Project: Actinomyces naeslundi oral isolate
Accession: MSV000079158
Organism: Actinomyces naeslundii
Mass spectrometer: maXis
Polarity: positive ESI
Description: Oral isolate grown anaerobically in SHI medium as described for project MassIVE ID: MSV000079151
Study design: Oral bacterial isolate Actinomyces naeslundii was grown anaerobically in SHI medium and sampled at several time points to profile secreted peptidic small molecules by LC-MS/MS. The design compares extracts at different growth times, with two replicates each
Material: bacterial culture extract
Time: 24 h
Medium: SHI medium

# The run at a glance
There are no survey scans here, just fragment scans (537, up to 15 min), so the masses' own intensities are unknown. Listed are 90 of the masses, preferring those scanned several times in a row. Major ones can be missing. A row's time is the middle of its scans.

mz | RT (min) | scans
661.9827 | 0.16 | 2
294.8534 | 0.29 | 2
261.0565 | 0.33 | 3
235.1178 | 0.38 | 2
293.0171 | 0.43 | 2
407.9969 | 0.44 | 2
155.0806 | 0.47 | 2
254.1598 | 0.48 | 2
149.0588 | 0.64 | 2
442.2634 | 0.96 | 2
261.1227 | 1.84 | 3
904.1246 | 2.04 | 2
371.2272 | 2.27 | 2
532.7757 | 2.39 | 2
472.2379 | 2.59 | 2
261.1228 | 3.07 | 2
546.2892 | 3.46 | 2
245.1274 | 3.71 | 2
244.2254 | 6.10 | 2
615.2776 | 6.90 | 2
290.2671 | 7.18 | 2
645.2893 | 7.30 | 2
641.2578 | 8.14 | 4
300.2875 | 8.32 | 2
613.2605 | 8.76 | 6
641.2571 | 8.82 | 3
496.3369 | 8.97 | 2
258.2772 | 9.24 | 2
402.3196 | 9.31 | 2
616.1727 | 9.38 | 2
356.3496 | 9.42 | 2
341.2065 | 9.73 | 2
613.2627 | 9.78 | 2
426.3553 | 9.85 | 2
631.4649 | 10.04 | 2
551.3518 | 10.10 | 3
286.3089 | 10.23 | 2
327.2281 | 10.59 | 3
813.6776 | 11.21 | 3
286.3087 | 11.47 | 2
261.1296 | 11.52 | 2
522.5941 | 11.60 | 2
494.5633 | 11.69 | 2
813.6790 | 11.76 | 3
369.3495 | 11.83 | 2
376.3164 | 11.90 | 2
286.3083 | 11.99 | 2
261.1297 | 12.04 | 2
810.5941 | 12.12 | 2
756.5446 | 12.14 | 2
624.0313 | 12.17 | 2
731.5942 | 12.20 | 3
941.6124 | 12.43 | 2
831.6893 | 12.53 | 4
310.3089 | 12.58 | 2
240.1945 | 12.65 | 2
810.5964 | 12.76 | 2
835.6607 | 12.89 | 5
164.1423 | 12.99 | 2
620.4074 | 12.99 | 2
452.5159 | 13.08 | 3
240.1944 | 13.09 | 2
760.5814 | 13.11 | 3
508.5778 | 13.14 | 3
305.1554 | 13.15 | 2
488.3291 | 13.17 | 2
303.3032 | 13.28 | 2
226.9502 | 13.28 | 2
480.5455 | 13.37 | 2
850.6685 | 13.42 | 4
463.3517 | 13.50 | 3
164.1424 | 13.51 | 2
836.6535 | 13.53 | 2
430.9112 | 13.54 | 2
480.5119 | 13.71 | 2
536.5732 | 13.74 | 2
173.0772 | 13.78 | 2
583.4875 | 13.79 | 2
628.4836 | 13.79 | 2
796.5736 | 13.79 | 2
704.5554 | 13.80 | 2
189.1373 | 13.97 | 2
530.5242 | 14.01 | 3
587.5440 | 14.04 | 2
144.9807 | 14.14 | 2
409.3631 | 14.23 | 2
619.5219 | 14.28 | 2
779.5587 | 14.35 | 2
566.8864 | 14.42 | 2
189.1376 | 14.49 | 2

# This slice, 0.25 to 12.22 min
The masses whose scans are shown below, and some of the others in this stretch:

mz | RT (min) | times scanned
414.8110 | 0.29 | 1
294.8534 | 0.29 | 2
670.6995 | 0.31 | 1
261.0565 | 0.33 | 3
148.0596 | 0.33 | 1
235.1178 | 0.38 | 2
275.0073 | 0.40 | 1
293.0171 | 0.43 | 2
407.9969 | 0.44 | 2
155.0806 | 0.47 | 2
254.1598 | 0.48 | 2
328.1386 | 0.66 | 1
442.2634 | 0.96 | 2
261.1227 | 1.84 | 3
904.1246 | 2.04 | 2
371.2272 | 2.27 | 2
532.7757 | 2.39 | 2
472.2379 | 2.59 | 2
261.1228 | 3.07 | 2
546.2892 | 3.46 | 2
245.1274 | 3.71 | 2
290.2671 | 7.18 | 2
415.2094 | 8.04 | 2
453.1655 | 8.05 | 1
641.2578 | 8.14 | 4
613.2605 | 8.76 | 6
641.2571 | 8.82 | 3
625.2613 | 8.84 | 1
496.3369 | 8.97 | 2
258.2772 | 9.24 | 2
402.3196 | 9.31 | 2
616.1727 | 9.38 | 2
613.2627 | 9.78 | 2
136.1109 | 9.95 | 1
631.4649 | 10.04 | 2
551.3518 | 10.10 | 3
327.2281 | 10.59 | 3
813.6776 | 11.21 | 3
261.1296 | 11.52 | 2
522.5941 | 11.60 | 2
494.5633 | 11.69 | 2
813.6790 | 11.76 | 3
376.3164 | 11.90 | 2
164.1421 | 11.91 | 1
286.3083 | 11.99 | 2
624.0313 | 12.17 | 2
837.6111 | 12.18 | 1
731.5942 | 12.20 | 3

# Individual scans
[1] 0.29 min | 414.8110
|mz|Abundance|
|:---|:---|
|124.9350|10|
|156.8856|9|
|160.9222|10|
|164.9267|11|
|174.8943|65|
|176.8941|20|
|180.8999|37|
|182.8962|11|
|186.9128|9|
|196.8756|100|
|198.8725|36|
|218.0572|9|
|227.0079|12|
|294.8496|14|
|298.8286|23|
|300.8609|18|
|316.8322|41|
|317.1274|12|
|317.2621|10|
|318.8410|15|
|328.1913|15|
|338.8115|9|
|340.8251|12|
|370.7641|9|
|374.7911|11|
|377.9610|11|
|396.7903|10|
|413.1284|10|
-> Reads as inorganic or metal-containing ion.

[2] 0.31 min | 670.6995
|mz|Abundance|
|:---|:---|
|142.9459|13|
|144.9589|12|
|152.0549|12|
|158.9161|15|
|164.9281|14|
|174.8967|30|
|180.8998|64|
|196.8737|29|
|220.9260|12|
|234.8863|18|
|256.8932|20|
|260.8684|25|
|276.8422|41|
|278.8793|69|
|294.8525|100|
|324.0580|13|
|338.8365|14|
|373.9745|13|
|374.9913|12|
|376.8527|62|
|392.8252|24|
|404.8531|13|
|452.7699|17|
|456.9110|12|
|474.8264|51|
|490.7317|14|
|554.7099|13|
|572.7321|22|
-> Reads as inorganic or metal-containing ion.

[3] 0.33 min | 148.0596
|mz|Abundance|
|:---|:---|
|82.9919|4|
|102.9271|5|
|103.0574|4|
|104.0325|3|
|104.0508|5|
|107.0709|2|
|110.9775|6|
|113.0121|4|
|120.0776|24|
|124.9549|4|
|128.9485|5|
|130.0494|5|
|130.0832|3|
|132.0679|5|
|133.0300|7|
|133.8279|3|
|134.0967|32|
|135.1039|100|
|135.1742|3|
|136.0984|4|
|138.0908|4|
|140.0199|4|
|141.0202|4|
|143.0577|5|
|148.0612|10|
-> Best ion formula, uncertain: C5H10NO4+. Much of the strong signal is not assigned to this ion.

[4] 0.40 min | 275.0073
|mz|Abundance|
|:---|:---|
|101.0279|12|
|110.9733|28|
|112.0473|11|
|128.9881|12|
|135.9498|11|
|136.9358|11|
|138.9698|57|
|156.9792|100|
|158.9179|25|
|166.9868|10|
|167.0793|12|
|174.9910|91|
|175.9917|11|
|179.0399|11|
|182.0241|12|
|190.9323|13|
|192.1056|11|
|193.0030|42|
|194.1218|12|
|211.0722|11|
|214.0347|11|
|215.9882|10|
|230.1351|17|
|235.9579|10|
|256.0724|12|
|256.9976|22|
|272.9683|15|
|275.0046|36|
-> Reads as metal adduct ion. A better scan would help confirm this.

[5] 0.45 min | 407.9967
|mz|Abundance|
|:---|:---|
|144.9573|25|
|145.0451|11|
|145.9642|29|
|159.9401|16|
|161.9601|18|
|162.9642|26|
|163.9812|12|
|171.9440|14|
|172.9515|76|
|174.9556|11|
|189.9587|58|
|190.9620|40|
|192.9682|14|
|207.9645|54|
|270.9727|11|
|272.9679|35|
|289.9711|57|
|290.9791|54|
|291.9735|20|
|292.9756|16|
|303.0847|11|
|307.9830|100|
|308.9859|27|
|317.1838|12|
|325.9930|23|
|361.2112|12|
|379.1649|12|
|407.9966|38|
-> Reads as inorganic or metal-containing ion.

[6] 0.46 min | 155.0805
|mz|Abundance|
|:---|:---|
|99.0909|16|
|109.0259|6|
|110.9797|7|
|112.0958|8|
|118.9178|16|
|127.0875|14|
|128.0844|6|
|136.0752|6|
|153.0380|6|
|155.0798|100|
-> [M+H]+ of C7H10N2O2; a weak lead is Cyclo-prolylglycine, O=C1NCC(=O)N2CCCC12 or something close to it.

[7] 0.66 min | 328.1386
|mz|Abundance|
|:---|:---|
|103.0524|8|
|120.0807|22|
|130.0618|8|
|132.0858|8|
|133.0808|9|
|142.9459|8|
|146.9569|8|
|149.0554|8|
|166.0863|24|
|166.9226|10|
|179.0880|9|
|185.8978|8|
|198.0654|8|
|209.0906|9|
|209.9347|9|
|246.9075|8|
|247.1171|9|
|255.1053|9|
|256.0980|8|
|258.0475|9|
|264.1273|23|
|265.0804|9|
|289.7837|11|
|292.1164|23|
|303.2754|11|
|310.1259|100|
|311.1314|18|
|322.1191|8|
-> Best ion formula, uncertain: C15H22NO7+.
Peak assignments: 310.1259 = C15H20NO6+ loss of H2O; 292.1164 = C15H18NO5+ loss of 2 H2O; 247.1171 = C11H19O6+ loss of C4H3NO; 166.0863 = C9H12NO2+; 120.0807 = C8H10N+

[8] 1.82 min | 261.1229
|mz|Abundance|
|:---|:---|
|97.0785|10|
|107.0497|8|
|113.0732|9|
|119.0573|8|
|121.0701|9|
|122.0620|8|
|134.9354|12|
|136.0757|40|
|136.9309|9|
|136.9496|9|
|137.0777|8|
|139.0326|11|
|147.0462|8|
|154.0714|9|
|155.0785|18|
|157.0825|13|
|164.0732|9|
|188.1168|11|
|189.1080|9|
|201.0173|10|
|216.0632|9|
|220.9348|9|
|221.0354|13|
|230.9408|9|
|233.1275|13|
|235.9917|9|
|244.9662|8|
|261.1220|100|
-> [M+H]+ of C14H16N2O3; a weak lead is cyclo(tyrosyl-prolyl), O=C1NC(Cc2ccc(O)cc2)C(=O)N2CCCC12 or something close to it.

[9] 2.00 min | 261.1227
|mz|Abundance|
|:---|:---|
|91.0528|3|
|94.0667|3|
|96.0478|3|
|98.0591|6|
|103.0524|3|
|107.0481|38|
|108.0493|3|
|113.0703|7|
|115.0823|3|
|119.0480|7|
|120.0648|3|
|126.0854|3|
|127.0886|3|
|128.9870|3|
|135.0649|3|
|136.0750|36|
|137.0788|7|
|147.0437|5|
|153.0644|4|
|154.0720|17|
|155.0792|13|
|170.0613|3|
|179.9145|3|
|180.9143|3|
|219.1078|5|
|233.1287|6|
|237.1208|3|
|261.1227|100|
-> Likely cyclo(tyrosyl-prolyl), O=C1NC(Cc2ccc(O)cc2)C(=O)N2CCCC12 or a close isomer (C14H16N2O3, [M+H]+). Class: Carboxylic acids and derivatives.
Peak assignments: 261.1227 = C14H17N2O3+ precursor; 153.0644 = C7H9N2O2+; 147.0437 = C9H7O2+; 136.0750 = C8H10NO+; 120.0648 = C4H10NO3+; 119.0480 = C8H7O+; 113.0703 = C5H9N2O+; 107.0481 = C7H7O+; 98.0591 = C5H8NO+

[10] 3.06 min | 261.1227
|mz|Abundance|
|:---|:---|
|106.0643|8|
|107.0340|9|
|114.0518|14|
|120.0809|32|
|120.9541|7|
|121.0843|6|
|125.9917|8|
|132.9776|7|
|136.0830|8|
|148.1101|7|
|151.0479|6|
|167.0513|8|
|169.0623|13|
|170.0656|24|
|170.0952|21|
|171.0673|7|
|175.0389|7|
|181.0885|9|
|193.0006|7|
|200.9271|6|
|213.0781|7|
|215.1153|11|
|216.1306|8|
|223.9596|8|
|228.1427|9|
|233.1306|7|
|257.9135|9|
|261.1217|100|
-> Best ion formula, uncertain: C14H17N2O3+. A better scan would help confirm this.

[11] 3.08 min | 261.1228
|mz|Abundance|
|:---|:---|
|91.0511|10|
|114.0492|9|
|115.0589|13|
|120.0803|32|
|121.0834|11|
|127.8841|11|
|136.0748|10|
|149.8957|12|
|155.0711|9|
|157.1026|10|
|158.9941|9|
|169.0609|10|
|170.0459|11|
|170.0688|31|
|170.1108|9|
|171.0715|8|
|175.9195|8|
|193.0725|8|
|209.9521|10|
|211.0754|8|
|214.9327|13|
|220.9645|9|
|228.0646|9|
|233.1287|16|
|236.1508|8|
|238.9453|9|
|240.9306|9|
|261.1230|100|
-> Best ion formula, uncertain: C14H17N2O3+. A better scan would help confirm this.

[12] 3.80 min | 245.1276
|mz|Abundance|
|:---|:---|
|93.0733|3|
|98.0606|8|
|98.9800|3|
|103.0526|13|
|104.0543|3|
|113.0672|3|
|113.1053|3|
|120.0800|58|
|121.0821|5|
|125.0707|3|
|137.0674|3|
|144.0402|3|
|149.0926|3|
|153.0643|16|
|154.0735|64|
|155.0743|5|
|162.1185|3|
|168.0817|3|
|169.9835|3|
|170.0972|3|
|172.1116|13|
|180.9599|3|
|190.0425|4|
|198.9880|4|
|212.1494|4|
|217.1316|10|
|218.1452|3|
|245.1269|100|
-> Likely cyclo(L-Phe-D-Pro), O=C1NC(Cc2ccccc2)C(=O)N2CCCC12 or a close isomer (C14H16N2O2, [M+H]+). Class: Carboxylic acids and derivatives.
Peak assignments: 245.1269 = C14H17N2O2+ precursor; 217.1316 = C13H17N2O+ loss of CO; 172.1116 = C12H14N+ loss of C2H3NO2; 154.0735 = C7H10N2O2+•; 153.0643 = C7H9N2O2+ loss of C7H8; 125.0707 = C6H9N2O+; 120.0800 = C8H10N+

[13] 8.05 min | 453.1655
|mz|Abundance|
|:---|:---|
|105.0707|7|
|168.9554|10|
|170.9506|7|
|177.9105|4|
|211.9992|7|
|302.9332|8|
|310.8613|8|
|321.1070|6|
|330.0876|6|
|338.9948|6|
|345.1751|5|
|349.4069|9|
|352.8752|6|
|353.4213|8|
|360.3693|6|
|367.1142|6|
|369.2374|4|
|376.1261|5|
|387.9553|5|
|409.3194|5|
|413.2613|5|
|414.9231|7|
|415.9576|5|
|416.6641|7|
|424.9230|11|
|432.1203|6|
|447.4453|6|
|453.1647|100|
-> Best ion formula, uncertain: C22H31KNaO6+. This ion alone may not settle the call.

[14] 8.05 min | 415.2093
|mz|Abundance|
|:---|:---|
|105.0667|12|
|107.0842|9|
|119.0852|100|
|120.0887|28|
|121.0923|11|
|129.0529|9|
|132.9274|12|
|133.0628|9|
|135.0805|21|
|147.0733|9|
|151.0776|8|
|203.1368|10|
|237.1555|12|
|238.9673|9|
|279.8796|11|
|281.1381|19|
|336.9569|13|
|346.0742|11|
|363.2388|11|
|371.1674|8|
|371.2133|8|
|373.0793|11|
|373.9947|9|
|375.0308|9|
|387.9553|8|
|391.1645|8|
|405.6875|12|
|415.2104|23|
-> Best ion formula, uncertain: C22H32NaO6+.
Peak assignments: 415.2104 = C22H32NaO6+ precursor; 281.1381 = C15H21O5+; 135.0805 = C9H11O+; 133.0628 = C7H10NaO+; 119.0852 = C9H11+; 107.0842 = C8H11+
Structure candidates for C22H32O6 [M+Na]+, most likely first: CC(=O)OC1(C)C(OC(=O)C2(C)OC2C)CCC2(C)CC(=O)C(=C(C)C)CC21: 0.43; not listed: 0.57

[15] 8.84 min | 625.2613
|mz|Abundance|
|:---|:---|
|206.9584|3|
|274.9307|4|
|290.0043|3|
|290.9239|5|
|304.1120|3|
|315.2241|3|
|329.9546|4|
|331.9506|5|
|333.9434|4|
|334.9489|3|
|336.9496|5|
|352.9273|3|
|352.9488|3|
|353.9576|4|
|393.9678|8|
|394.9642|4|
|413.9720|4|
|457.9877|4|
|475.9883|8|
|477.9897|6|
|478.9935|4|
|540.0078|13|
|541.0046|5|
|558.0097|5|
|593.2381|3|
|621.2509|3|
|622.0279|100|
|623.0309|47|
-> Best ion formula, uncertain: C36H37N2O8+. Much of the strong signal is not assigned to this ion.

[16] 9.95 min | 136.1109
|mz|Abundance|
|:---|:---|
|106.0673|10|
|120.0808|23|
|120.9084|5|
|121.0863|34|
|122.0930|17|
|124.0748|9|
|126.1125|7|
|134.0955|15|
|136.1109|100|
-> Composition C9H14N+; not identified further.

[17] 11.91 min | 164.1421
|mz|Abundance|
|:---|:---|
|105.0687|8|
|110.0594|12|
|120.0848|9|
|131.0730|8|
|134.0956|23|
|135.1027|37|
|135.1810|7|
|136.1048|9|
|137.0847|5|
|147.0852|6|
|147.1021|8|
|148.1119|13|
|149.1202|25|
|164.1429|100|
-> C11H18N+; most likely C11H17N as [M+H]+. No structure assigned.

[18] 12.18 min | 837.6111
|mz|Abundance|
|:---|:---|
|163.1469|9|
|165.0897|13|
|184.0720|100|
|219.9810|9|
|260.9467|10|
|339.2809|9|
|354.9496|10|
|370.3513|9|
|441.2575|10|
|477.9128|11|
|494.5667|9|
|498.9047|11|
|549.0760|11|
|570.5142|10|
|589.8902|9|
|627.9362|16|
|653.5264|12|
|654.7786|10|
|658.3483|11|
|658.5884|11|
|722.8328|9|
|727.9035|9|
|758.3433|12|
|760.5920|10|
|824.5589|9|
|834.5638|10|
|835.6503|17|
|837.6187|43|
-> C47H86N2O8P+; most likely C47H82NO8P as [M+NH4]+. No structure assigned.
Peak assignments: 184.0720 = C5H15NO4P+; 165.0897 = C10H13O2+; 163.1469 = C12H19+

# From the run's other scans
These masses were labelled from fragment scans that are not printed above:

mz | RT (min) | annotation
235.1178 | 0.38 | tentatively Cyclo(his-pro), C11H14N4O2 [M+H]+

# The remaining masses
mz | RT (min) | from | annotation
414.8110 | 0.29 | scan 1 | probably an inorganic or metal-containing ion
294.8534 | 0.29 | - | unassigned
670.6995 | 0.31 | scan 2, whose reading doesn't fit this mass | unassigned
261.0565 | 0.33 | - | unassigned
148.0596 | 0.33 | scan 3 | tentatively C5H10NO4+ (the spectrum may be mixed)
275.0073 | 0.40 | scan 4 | probably a metal adduct ion
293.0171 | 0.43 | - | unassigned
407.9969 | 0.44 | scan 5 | probably an inorganic or metal-containing ion
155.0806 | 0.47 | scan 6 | tentatively Cyclo-prolylglycine or an isomer, C7H10N2O2 [M+H]+
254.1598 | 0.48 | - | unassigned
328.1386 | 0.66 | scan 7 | tentatively C15H22NO7+
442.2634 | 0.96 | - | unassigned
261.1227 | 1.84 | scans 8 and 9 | likely cyclo(tyrosyl-prolyl) or an isomer, C14H16N2O3 [M+H]+
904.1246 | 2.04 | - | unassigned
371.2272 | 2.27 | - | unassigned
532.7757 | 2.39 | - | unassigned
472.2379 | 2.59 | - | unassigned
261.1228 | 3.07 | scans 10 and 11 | tentatively C14H17N2O3+
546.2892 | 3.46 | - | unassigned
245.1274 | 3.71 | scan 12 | likely cyclo(L-Phe-D-Pro) or an isomer, C14H16N2O2 [M+H]+
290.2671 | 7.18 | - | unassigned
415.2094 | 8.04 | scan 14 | tentatively C22H32NaO6+
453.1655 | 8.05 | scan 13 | tentatively C22H31KNaO6+
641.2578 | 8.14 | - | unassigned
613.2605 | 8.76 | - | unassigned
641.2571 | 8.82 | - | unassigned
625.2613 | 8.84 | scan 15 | tentatively C36H37N2O8+ (the spectrum may be mixed)
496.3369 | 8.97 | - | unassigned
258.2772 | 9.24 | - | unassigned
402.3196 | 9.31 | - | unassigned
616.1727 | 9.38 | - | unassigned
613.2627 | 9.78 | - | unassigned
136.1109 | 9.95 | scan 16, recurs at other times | probably C9H14N+ (perhaps background, or a peak's tail)
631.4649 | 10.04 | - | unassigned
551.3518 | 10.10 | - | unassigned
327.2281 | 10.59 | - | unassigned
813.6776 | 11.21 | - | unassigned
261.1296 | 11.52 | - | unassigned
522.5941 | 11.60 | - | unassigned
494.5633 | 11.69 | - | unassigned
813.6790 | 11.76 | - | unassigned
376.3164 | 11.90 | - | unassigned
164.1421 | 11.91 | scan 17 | probably C11H17N [M+H]+
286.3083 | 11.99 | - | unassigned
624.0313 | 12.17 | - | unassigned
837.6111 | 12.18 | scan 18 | probably C47H82NO8P [M+NH4]+
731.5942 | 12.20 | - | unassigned